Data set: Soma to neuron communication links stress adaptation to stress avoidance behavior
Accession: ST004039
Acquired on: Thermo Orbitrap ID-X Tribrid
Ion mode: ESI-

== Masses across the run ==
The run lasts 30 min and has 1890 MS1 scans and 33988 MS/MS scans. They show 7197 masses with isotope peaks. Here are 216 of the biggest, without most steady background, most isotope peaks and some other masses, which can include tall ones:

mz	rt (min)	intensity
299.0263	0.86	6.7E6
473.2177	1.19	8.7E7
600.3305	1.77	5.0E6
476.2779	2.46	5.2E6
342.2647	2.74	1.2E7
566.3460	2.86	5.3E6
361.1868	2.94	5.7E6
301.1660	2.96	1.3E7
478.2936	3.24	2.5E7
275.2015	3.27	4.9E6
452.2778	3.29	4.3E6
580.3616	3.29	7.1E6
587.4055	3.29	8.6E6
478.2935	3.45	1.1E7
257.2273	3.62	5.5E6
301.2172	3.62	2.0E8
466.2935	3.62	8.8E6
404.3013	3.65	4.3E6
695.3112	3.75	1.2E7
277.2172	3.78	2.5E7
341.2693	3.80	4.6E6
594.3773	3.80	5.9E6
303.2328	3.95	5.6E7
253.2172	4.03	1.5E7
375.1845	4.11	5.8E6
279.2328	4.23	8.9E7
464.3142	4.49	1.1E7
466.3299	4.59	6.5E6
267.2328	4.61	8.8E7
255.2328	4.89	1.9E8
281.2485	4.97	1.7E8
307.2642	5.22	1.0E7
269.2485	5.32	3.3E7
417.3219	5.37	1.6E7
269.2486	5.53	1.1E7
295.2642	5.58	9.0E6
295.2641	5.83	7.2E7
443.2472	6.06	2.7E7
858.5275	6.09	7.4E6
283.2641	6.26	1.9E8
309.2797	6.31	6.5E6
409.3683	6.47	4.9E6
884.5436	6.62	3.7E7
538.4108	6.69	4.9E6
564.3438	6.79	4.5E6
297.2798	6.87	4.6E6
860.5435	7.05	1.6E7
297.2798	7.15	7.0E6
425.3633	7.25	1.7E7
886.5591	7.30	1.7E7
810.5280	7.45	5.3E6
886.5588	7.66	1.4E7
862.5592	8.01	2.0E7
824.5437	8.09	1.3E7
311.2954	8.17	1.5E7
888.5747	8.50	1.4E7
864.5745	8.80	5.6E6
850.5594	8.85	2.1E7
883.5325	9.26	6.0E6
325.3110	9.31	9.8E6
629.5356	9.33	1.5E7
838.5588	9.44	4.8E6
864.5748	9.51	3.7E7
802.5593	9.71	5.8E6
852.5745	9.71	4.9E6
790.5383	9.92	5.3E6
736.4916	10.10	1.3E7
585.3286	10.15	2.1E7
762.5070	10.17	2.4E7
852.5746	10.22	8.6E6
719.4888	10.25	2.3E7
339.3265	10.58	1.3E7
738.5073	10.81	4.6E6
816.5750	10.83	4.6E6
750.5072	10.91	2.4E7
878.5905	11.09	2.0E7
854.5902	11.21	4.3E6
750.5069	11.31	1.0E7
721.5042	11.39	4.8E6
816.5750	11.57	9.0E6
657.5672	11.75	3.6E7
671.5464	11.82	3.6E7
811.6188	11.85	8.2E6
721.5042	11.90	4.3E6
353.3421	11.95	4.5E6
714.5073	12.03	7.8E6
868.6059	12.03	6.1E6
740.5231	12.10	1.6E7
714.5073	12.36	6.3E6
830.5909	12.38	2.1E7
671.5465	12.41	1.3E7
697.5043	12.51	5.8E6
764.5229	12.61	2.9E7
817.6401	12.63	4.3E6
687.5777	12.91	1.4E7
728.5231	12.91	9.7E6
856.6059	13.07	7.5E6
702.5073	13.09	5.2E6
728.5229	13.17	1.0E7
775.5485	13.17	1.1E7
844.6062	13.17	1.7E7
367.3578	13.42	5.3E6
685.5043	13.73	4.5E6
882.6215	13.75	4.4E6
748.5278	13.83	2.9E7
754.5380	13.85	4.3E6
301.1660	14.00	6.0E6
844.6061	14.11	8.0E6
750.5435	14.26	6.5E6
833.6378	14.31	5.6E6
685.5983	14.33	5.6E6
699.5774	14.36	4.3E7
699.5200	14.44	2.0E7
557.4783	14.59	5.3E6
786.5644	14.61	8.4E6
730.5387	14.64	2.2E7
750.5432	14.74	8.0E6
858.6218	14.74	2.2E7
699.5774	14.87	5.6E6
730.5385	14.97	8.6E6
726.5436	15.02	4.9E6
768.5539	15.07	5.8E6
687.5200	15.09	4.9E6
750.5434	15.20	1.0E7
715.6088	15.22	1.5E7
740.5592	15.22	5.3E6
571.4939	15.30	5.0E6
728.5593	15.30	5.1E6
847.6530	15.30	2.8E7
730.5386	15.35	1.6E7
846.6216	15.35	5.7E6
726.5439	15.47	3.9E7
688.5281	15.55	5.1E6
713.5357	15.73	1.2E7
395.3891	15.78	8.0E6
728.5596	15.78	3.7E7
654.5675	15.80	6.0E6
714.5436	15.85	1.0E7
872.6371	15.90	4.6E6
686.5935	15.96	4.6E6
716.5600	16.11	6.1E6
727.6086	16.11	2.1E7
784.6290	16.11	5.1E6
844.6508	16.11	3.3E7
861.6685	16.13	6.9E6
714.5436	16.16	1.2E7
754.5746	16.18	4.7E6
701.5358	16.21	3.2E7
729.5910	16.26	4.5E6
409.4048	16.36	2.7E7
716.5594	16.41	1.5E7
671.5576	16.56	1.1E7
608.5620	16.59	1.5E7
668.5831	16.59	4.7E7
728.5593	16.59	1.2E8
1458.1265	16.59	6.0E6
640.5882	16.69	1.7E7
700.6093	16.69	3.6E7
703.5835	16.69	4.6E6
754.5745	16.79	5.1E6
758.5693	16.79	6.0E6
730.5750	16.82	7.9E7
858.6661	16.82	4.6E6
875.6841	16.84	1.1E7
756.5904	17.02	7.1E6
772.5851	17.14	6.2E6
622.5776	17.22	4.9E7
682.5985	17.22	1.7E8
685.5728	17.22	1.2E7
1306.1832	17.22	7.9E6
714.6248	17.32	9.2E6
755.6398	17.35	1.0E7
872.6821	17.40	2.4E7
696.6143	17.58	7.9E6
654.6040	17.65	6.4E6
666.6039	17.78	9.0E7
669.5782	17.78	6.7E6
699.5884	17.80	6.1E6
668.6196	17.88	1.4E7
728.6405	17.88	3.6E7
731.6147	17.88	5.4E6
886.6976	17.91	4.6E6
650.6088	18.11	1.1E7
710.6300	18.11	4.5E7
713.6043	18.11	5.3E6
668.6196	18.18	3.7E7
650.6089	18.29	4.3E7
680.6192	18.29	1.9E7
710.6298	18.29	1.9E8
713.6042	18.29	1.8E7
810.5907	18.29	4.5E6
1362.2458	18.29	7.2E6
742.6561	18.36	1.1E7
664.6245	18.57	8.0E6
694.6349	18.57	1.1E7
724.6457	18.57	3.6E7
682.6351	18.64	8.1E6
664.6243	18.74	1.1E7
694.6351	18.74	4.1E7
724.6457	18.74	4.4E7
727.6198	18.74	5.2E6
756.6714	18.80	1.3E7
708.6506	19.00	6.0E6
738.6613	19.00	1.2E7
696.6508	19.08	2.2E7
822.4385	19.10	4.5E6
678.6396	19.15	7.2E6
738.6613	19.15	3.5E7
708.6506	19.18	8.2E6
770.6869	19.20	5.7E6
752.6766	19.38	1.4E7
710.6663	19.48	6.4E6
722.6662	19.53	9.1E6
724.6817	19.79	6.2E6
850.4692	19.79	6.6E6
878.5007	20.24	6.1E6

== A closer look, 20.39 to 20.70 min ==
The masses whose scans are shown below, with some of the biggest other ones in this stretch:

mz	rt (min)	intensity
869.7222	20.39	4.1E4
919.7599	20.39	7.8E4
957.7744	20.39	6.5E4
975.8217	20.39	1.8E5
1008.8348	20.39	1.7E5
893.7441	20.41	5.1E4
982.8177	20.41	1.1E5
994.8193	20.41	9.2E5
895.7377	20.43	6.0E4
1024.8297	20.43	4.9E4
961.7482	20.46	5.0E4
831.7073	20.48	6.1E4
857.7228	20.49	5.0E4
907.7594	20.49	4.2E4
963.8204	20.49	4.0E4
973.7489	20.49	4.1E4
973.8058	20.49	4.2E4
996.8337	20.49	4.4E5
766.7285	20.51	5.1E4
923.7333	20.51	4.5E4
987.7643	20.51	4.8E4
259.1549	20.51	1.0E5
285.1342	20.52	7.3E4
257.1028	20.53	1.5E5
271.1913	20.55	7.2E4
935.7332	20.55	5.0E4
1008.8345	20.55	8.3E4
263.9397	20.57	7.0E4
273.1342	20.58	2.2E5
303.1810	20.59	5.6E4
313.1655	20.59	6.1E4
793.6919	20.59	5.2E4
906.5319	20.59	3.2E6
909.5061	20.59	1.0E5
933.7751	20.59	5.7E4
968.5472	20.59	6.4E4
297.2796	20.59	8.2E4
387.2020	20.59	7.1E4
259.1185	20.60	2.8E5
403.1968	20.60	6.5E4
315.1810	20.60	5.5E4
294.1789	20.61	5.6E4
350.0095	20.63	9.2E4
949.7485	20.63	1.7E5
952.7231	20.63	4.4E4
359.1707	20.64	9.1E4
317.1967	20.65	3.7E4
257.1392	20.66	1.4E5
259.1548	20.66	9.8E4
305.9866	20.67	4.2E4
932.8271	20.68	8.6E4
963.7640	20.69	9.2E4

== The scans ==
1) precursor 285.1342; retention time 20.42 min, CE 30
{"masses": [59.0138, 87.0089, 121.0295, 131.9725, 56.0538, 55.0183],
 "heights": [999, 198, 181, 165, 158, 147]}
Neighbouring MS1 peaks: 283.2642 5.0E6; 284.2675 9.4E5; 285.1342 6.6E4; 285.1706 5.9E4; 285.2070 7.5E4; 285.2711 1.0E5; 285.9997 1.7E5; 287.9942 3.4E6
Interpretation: The ion is C14H21O6-.
Annotated peaks:
- m/z 55.0183 C3H3O-
- m/z 59.0138 C2H3O2-
- m/z 87.0089 C3H3O3-
- m/z 121.0295 C7H5O2-

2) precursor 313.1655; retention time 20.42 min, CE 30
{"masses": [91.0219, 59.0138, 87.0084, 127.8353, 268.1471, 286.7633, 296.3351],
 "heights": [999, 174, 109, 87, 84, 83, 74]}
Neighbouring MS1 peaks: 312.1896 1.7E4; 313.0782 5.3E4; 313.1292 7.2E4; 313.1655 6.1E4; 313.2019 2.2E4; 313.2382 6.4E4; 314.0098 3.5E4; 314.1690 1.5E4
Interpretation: Ion formula probably C16H25O6-. This ion alone may not settle the call. Some main peaks are unassigned, so the spectrum may be mixed. The spectrum may be mixed.

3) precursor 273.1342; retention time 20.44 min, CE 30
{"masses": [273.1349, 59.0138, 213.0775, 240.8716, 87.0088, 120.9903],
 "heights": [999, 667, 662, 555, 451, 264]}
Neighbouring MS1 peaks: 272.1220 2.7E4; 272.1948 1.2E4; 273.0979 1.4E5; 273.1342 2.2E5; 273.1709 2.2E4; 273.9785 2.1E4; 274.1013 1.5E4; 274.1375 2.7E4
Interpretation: Ion formula probably C13H21O6-.
Annotated peaks:
- m/z 59.0138 C2H3O2-
- m/z 87.0088 C3H3O3-
- m/z 213.0775 C10H13O5-
- m/z 273.1349 precursor

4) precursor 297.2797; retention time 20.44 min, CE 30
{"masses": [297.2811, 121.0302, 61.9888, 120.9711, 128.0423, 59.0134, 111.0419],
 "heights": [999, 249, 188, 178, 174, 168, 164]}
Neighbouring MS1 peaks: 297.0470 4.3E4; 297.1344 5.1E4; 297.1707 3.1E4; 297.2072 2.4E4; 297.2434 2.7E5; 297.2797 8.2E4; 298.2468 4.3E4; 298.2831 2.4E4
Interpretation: Ion formula probably C19H37O2-. This scan alone may not settle the call. The spectrum may be mixed.

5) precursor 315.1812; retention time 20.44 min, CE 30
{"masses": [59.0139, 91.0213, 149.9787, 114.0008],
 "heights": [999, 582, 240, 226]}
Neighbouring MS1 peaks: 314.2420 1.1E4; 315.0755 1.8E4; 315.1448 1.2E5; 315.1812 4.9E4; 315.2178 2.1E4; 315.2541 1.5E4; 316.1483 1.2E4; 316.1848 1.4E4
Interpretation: Ion formula probably C16H27O6-. The spectrum may be mixed.

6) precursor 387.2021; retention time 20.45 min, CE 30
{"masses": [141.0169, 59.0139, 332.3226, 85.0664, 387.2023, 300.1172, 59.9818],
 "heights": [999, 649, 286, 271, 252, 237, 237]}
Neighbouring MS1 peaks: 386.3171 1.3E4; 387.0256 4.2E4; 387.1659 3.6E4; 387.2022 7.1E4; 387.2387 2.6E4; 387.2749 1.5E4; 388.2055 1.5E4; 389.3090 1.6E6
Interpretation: Ion formula probably C19H31O8-. This scan alone may not settle the call. Some main peaks are unassigned, so the spectrum may be mixed. The spectrum may be mixed.

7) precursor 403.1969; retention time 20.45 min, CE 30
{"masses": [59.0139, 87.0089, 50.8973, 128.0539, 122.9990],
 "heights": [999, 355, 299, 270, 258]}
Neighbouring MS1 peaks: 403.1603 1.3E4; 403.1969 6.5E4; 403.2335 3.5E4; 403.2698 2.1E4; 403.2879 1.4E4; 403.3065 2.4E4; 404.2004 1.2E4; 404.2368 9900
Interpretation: Ion formula probably C19H31O9-. The spectrum may be mixed.
Annotated peaks:
- m/z 59.0139 C2H3O2-
- m/z 87.0089 C3H3O3-

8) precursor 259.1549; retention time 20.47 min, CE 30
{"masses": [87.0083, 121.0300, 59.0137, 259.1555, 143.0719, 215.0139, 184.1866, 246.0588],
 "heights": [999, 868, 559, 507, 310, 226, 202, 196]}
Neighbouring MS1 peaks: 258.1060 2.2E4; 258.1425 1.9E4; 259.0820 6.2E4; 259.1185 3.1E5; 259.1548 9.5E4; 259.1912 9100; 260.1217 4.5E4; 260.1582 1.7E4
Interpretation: The ion is C13H23O5-.
Annotated peaks:
- m/z 59.0137 C2H3O2-
- m/z 87.0083 C3H3O3-
- m/z 121.0300 C7H5O2-
- m/z 143.0719 C7H11O3-
- m/z 259.1555 precursor

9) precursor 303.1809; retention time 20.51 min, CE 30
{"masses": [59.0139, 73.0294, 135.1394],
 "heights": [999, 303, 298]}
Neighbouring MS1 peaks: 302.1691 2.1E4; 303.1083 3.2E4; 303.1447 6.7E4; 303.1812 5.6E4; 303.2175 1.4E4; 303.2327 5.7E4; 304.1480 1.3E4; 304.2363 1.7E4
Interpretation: The ion is C15H27O6-.
Annotated peaks:
- m/z 59.0139 C2H3O2-
- m/z 73.0294 C3H5O2-

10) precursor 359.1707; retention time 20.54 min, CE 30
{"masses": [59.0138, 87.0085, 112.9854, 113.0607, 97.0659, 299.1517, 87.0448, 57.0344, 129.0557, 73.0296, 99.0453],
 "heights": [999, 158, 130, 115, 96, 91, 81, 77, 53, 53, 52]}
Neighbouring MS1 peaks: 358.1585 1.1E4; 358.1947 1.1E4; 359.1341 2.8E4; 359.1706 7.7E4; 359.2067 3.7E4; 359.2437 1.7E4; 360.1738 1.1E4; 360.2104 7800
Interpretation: The ion is C17H27O8-.
Annotated peaks:
- m/z 57.0344 C3H5O-
- m/z 59.0138 C2H3O2-
- m/z 73.0296 C3H5O2-
- m/z 87.0085 C3H3O3-
- m/z 87.0448 C4H7O2-
- m/z 97.0659 C6H9O-
- m/z 99.0453 C5H7O2-
- m/z 113.0607 C6H9O2-
- m/z 129.0557 C6H9O3-

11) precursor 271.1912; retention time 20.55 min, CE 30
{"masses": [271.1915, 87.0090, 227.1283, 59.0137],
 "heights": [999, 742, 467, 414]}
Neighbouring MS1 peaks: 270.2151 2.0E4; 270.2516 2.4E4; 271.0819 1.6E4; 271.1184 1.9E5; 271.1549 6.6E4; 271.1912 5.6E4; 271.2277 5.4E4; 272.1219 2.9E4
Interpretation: The ion is C15H27O4-.
Annotated peaks:
- m/z 59.0137 C2H3O2-
- m/z 87.0090 C3H3O3-
- m/z 227.1283 C12H19O4-
- m/z 271.1915 precursor

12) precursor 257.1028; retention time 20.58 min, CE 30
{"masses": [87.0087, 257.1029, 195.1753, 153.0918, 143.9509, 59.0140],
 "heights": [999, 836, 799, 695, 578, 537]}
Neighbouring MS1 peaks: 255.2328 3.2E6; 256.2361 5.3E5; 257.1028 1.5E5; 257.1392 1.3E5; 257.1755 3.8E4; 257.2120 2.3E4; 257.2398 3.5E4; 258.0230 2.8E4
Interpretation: The ion is C12H17O6-.
Annotated peaks:
- m/z 59.0140 C2H3O2-
- m/z 87.0087 C3H3O3-
- m/z 153.0918 C9H13O2-
- m/z 257.1029 precursor

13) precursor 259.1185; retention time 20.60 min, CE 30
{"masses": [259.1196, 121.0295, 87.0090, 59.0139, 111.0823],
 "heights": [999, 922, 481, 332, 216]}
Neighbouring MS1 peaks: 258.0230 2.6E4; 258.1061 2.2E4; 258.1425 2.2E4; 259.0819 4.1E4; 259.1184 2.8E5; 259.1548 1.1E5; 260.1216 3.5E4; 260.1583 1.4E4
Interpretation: The ion is C12H19O6-.
Annotated peaks:
- m/z 59.0139 C2H3O2-
- m/z 87.0090 C3H3O3-
- m/z 111.0823 C7H11O-
- m/z 121.0295 C7H5O2-
- m/z 259.1196 precursor

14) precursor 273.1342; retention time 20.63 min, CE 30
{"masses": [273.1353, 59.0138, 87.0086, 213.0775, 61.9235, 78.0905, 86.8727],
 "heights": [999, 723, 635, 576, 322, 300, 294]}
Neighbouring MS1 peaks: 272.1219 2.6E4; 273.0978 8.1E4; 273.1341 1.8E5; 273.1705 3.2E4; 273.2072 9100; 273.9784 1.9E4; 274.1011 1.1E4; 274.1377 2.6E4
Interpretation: The ion is C13H21O6-.
Annotated peaks:
- m/z 59.0138 C2H3O2-
- m/z 87.0086 C3H3O3-
- m/z 213.0775 C10H13O5-
- m/z 273.1353 precursor

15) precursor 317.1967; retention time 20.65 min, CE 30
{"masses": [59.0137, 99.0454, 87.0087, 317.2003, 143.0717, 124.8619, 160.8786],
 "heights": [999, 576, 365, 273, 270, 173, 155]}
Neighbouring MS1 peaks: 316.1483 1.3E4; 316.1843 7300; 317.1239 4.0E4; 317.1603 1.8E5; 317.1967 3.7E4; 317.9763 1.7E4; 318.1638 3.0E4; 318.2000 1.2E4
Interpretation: The ion is C16H29O6-.
Annotated peaks:
- m/z 59.0137 C2H3O2-
- m/z 87.0087 C3H3O3-
- m/z 99.0454 C5H7O2-
- m/z 143.0717 C7H11O3-
- m/z 317.2003 precursor

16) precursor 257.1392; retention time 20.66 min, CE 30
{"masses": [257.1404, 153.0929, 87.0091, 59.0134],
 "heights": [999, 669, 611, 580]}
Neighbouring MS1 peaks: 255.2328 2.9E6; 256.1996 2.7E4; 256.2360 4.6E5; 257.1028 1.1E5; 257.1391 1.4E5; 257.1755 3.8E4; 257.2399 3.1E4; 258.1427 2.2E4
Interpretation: The ion is C13H21O5-.
Annotated peaks:
- m/z 59.0134 C2H3O2-
- m/z 87.0091 C3H3O3-
- m/z 153.0929 C9H13O2-
- m/z 257.1404 precursor

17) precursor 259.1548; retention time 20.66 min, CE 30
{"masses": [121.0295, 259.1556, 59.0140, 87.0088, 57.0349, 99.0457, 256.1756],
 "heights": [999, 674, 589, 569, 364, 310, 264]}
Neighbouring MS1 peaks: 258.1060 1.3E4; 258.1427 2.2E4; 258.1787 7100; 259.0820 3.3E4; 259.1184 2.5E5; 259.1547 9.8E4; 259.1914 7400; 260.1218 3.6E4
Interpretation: The ion is C13H23O5-.
Annotated peaks:
- m/z 57.0349 C3H5O-
- m/z 59.0140 C2H3O2-
- m/z 87.0088 C3H3O3-
- m/z 99.0457 C5H7O2-
- m/z 121.0295 C7H5O2-
- m/z 259.1556 precursor

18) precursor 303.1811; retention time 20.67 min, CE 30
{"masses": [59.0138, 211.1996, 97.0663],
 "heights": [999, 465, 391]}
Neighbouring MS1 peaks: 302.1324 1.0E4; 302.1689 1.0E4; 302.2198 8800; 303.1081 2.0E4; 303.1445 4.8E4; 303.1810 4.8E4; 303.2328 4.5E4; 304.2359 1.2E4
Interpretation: The ion is C15H27O6-.
Annotated peaks:
- m/z 59.0138 C2H3O2-
- m/z 97.0663 C6H9O-

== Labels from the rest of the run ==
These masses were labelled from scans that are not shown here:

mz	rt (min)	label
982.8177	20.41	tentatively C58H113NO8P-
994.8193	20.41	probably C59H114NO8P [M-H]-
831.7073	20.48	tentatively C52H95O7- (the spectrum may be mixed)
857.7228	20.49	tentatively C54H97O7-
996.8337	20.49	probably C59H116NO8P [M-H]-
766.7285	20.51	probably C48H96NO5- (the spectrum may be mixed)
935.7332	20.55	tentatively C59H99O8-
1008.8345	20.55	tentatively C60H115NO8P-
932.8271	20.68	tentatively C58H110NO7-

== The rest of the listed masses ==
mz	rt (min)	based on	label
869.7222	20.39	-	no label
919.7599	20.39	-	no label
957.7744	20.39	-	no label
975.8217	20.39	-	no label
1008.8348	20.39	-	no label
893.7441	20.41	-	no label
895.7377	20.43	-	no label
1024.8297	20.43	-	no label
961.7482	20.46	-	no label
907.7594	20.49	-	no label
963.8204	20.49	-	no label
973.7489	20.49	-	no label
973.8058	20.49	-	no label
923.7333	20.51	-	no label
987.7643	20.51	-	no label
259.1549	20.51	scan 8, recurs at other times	C13H23O5- (perhaps background, or a peak's tail)
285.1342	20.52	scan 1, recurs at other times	C14H21O6- (perhaps background, or a peak's tail)
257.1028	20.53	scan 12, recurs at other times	C12H17O6- (perhaps background, or a peak's tail)
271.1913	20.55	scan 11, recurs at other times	C15H27O4- (perhaps background, or a peak's tail)
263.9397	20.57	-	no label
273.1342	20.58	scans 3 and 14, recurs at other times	tentatively C13H21O6- (perhaps background, or a peak's tail)
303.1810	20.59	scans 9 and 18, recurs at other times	C15H27O6- (perhaps background, or a peak's tail)
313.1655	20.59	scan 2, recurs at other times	tentatively C16H25O6- (the spectrum may be mixed) (perhaps background, or a peak's tail)
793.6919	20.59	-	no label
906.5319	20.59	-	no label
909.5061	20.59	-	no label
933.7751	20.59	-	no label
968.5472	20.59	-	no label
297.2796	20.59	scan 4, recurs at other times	tentatively C19H37O2- (the spectrum may be mixed) (perhaps background, or a peak's tail)
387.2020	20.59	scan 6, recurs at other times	tentatively C19H31O8- (the spectrum may be mixed) (perhaps background, or a peak's tail)
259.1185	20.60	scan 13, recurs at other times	C12H19O6- (perhaps background, or a peak's tail)
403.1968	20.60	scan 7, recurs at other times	tentatively C19H31O9- (the spectrum may be mixed) (perhaps background, or a peak's tail)
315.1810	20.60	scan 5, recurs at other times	tentatively C16H27O6- (the spectrum may be mixed) (perhaps background, or a peak's tail)
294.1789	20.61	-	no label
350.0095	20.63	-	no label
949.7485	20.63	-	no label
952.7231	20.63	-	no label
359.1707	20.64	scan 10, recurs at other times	C17H27O8- (perhaps background, or a peak's tail)
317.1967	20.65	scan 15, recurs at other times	C16H29O6- (perhaps background, or a peak's tail)
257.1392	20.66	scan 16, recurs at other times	C13H21O5- (perhaps background, or a peak's tail)
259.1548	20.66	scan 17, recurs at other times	C13H23O5- (perhaps background, or a peak's tail)
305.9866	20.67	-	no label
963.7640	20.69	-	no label